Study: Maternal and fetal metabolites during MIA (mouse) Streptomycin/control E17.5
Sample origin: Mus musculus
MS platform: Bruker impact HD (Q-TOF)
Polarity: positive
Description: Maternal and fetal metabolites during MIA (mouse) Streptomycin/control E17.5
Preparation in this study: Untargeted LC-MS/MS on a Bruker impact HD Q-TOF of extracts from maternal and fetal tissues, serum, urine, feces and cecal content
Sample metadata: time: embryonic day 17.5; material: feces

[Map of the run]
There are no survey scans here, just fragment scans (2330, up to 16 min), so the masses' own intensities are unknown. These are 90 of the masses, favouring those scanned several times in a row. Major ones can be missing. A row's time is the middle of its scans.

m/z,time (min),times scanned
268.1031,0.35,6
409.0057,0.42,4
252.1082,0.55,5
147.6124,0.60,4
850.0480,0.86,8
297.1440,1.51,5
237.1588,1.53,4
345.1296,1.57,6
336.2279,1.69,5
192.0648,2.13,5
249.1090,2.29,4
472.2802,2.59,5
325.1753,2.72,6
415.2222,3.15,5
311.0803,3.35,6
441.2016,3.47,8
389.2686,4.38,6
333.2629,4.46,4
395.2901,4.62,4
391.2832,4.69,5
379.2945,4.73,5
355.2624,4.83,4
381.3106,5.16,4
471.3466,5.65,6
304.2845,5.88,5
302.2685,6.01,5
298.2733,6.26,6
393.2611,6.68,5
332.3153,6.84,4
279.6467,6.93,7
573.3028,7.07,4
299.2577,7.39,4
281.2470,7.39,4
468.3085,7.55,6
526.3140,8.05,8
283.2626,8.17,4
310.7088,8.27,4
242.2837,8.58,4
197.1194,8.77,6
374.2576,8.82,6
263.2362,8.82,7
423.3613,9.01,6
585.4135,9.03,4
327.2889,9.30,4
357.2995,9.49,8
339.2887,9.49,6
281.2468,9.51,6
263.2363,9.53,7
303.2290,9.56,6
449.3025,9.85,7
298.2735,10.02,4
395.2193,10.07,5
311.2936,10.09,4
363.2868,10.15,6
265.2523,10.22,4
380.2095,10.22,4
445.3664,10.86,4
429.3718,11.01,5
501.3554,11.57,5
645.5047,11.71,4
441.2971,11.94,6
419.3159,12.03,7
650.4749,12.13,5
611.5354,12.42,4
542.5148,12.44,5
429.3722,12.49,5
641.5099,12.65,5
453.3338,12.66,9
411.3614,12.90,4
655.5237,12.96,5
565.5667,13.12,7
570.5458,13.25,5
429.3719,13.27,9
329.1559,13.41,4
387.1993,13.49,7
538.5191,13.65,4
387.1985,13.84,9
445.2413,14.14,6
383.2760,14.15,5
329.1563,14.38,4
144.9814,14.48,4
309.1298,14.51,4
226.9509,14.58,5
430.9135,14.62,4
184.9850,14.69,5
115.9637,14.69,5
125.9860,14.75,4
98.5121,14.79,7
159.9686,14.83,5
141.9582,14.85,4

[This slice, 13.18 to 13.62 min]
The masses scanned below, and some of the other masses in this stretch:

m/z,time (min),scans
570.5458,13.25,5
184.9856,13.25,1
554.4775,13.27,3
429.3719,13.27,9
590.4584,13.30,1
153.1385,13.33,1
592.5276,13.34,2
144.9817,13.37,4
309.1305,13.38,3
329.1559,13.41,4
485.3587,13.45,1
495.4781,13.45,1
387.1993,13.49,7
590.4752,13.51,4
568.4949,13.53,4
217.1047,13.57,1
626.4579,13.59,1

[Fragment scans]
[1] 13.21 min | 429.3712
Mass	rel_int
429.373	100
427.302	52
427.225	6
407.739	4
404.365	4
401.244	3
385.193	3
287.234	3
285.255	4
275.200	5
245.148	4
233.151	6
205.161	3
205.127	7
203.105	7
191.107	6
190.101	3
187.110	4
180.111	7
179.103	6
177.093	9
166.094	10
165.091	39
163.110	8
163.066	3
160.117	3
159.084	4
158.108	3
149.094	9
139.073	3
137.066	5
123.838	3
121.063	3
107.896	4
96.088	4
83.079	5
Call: Ion formula probably C29H49O2+.

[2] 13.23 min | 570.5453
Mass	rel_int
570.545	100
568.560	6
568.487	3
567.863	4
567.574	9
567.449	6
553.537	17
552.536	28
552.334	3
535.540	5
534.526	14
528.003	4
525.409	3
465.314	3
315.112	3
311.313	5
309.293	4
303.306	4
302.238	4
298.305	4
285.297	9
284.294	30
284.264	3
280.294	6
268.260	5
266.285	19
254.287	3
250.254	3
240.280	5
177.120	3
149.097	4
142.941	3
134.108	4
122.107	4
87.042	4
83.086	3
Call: Likely the lipid Cer 35:0;O3 (C35H71NO4, [M+H]+).

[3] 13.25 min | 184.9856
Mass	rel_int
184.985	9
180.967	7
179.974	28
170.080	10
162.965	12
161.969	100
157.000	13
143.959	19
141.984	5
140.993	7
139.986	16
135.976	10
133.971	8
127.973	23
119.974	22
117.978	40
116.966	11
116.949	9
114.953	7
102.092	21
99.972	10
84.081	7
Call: Likely inorganic or metal-containing ion. Estimated probability 0.65.

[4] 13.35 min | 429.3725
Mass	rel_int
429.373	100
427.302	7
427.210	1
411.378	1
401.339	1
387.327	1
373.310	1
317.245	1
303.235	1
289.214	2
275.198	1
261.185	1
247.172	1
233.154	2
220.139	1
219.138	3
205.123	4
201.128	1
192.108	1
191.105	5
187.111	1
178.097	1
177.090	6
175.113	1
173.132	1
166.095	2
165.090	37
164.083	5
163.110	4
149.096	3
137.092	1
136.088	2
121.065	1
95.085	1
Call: Ion formula probably C29H49O2+. A better scan would help confirm this. Estimated probability 0.83.
Annotated peaks: 149.096 C10H13O+; 164.083 C10H12O2+•; 165.090 C10H13O2+; 177.090 C11H13O2+; 205.123 C13H17O2+; 219.138 C14H19O2+; 289.214 C19H29O2+; 429.373 precursor

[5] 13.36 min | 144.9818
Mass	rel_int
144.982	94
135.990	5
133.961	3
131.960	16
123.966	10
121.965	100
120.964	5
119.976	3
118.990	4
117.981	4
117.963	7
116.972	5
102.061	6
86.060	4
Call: Likely inorganic or metal-containing ion. Estimated probability 0.80.

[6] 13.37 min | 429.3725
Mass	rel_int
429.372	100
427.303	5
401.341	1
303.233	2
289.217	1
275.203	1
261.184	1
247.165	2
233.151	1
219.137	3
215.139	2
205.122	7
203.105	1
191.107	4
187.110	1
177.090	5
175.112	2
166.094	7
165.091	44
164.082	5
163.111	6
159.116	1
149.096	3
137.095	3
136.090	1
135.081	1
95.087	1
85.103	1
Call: Likely formula C29H48O2 ([M+H]+, ion C29H49O2+). Estimated probability 0.73. Class: Prenol lipids.
Annotated peaks: 137.095 C9H13O+; 149.096 C10H13O+; 163.111 C11H15O+; 164.082 C10H12O2+•; 165.091 C10H13O2+; 175.112 C12H15O+; 177.090 C11H13O2+; 191.107 C12H15O2+; 205.122 C13H17O2+; 219.137 C14H19O2+; 429.372 precursor

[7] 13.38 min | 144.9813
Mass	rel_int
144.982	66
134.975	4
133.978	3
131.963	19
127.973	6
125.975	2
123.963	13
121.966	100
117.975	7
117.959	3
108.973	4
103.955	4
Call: Likely inorganic or metal-containing ion. Estimated probability 0.80.

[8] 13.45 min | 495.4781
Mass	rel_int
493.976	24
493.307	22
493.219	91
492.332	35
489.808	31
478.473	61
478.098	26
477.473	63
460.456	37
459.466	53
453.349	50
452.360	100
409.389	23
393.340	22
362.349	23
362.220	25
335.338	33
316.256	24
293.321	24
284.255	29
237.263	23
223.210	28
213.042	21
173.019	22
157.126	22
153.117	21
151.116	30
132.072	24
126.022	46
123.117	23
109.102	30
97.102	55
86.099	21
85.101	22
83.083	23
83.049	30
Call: By mass alone: 123.117 C9H15+, 97.102 C7H13+, 85.101 C6H13+, 83.049 C5H7O+.

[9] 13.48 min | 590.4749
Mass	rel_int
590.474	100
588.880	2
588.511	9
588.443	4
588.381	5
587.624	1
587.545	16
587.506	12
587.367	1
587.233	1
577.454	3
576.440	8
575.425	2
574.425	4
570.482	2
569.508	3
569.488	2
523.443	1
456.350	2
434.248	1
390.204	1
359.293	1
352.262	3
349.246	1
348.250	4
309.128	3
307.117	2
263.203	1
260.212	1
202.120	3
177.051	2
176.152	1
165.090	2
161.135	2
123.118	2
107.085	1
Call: Composition C34H65NNaO5+; not identified further. Another ion of the same compound would help confirm this.

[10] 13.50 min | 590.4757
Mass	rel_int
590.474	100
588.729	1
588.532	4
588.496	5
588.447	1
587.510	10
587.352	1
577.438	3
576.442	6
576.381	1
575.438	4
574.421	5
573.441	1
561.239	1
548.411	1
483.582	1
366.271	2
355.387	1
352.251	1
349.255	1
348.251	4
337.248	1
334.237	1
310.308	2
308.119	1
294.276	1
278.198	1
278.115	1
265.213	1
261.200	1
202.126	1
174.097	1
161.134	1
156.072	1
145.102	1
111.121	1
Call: Composition C34H65NNaO5+; not identified further. Another ion of the same compound would help confirm this.

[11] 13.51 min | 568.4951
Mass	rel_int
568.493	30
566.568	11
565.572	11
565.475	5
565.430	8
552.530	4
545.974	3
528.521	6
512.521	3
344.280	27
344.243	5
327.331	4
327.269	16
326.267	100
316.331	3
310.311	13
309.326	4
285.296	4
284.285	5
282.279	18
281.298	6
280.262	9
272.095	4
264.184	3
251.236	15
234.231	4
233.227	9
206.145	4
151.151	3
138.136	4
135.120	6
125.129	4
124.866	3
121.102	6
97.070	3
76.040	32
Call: Tentatively CC(C)CCCCCCCCCCCC(=O)OC(CCCCCCCCCCCC(C)C)CC(=O)NCC(=O)O or a related isomer (C34H65NO5, [M+H]+). Estimated probability 0.54. Class: Carboxylic acids and derivatives.
Annotated peaks: 76.040 C2H6NO2+; 251.236 C17H31O+; 280.262 C18H34NO+; 282.279 C18H36NO+; 310.311 C20H40NO+; 326.267 C19H36NO3+; 344.243 C18H34NO5+; 344.280 C19H38NO4+; 568.493 precursor

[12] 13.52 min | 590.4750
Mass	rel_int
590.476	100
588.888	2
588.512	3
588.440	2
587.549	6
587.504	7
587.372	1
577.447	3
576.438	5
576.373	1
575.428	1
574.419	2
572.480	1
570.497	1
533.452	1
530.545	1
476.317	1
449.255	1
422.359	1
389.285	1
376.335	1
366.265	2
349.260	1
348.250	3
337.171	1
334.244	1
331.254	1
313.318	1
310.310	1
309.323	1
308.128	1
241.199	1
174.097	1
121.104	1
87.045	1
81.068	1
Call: Comes out with scan 11, and the two masses fit one molecule, C34H65NO5, as [M+H]+ there and [M+Na]+ here. The ion is then C34H65NNaO5+.

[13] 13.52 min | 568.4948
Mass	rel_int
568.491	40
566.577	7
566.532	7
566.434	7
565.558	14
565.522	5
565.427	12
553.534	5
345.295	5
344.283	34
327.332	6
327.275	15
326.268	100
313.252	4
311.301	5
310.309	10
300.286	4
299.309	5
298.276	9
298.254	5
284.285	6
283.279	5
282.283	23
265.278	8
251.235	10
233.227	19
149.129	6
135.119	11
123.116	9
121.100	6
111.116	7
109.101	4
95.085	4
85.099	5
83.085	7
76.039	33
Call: Tentatively CC(C)CCCCCCCCCCCC(=O)OC(CCCCCCCCCCCC(C)C)CC(=O)NCC(=O)O or a related isomer (C34H65NO5, [M+H]+). Estimated probability 0.52. Class: Carboxylic acids and derivatives. A better scan would help confirm this.
Annotated peaks: 76.039 C2H6NO2+; 83.085 C6H11+; 95.085 C7H11+; 109.101 C8H13+; 111.116 C8H15+; 121.100 C9H13+; 123.116 C9H15+; 251.235 C17H31O+; 310.309 C20H40NO+; 326.268 C19H36NO3+; 568.491 precursor

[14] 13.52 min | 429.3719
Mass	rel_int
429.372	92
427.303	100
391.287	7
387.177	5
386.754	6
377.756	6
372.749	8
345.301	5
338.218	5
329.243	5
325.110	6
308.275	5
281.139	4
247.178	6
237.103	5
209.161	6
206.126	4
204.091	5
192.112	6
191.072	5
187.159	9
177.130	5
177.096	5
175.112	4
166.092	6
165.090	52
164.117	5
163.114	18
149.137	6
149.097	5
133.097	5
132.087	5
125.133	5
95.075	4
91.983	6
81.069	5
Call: Ion formula probably C29H49O2+.

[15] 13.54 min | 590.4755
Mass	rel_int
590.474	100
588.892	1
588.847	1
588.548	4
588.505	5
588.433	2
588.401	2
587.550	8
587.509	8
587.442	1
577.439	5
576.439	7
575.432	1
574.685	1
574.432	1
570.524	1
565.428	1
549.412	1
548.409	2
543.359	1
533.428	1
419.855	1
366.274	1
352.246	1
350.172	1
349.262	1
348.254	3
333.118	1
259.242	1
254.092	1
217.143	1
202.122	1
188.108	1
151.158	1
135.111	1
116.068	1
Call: Appears at about the same time as scan 11, and together they fit one molecule, C34H65NO5, as [M+H]+ there and [M+Na]+ here. The ion is then C34H65NNaO5+.

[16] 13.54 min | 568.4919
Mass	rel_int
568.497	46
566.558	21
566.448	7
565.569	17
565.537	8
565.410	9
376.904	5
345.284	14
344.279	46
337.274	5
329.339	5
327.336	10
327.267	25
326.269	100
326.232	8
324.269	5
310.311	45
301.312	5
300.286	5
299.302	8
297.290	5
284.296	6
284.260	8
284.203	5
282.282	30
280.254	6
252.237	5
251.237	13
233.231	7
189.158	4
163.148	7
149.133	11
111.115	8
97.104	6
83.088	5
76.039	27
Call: Likely formula C34H65NO5 ([M+H]+, ion C34H66NO5+). Estimated probability 0.92. Class: Carboxylic acids and derivatives. A better scan would help confirm this.
Annotated peaks: 76.039 C2H6NO2+; 149.133 C11H17+; 163.148 C12H19+; 251.237 C17H31O+; 326.232 C18H32NO4+; 326.269 C19H36NO3+; 329.339 C21H45O2+; 337.274 C21H37O3+; 344.279 C19H38NO4+; 568.497 precursor

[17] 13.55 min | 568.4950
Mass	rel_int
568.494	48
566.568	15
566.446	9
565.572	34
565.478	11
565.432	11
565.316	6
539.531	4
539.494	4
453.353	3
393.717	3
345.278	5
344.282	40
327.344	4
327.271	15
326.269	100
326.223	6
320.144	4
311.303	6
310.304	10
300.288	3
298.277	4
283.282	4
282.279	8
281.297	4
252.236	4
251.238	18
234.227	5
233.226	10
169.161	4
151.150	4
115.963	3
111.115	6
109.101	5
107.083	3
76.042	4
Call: Composition C34H66NO5+; not identified further. A better scan would help confirm this.

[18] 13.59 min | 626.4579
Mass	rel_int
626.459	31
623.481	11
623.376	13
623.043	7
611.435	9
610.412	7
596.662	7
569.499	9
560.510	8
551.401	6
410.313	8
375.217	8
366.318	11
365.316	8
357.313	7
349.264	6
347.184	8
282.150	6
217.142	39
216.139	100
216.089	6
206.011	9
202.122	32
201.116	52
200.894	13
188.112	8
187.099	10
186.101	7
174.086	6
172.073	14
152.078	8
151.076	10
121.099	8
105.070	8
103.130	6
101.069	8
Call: By mass alone: 174.086 C6H12N3O3+, 105.070 C8H9+.

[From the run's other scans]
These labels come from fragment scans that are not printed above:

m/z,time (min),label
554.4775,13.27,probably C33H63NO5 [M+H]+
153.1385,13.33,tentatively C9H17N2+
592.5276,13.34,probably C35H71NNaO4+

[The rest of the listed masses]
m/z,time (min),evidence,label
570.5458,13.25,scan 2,"likely Cer 35:0;O3, C35H71NO4 [M+H]+"
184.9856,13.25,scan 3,probably an inorganic or metal-containing ion
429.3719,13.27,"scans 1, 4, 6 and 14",probably C29H48O2 [M+H]+
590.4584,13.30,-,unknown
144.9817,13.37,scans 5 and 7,probably an inorganic or metal-containing ion
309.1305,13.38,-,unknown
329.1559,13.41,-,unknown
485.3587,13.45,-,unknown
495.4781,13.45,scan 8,unknown
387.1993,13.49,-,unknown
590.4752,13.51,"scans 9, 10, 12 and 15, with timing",probably [M+Na]+ of the molecule that gives 568.4949 (C34H65NO5)
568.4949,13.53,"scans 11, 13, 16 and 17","tentatively CC(C)CCCCCCCCCCCC(=O)OC(CCCCCCCCCCCC(C)C)CC(=O)NCC(=O)O or an isomer, C34H65NO5 [M+H]+"
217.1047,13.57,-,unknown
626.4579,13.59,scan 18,unknown

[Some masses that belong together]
- At 13.53 min, 2 masses probably come from one molecule, tentatively CC(C)CCCCCCCCCCCC(=O)OC(CCCCCCCCCCCC(C)C)CC(=O)NCC(=O)O or an isomer (C34H65NO5): 568.4949 [M+H]+ and 590.4752 [M+Na]+.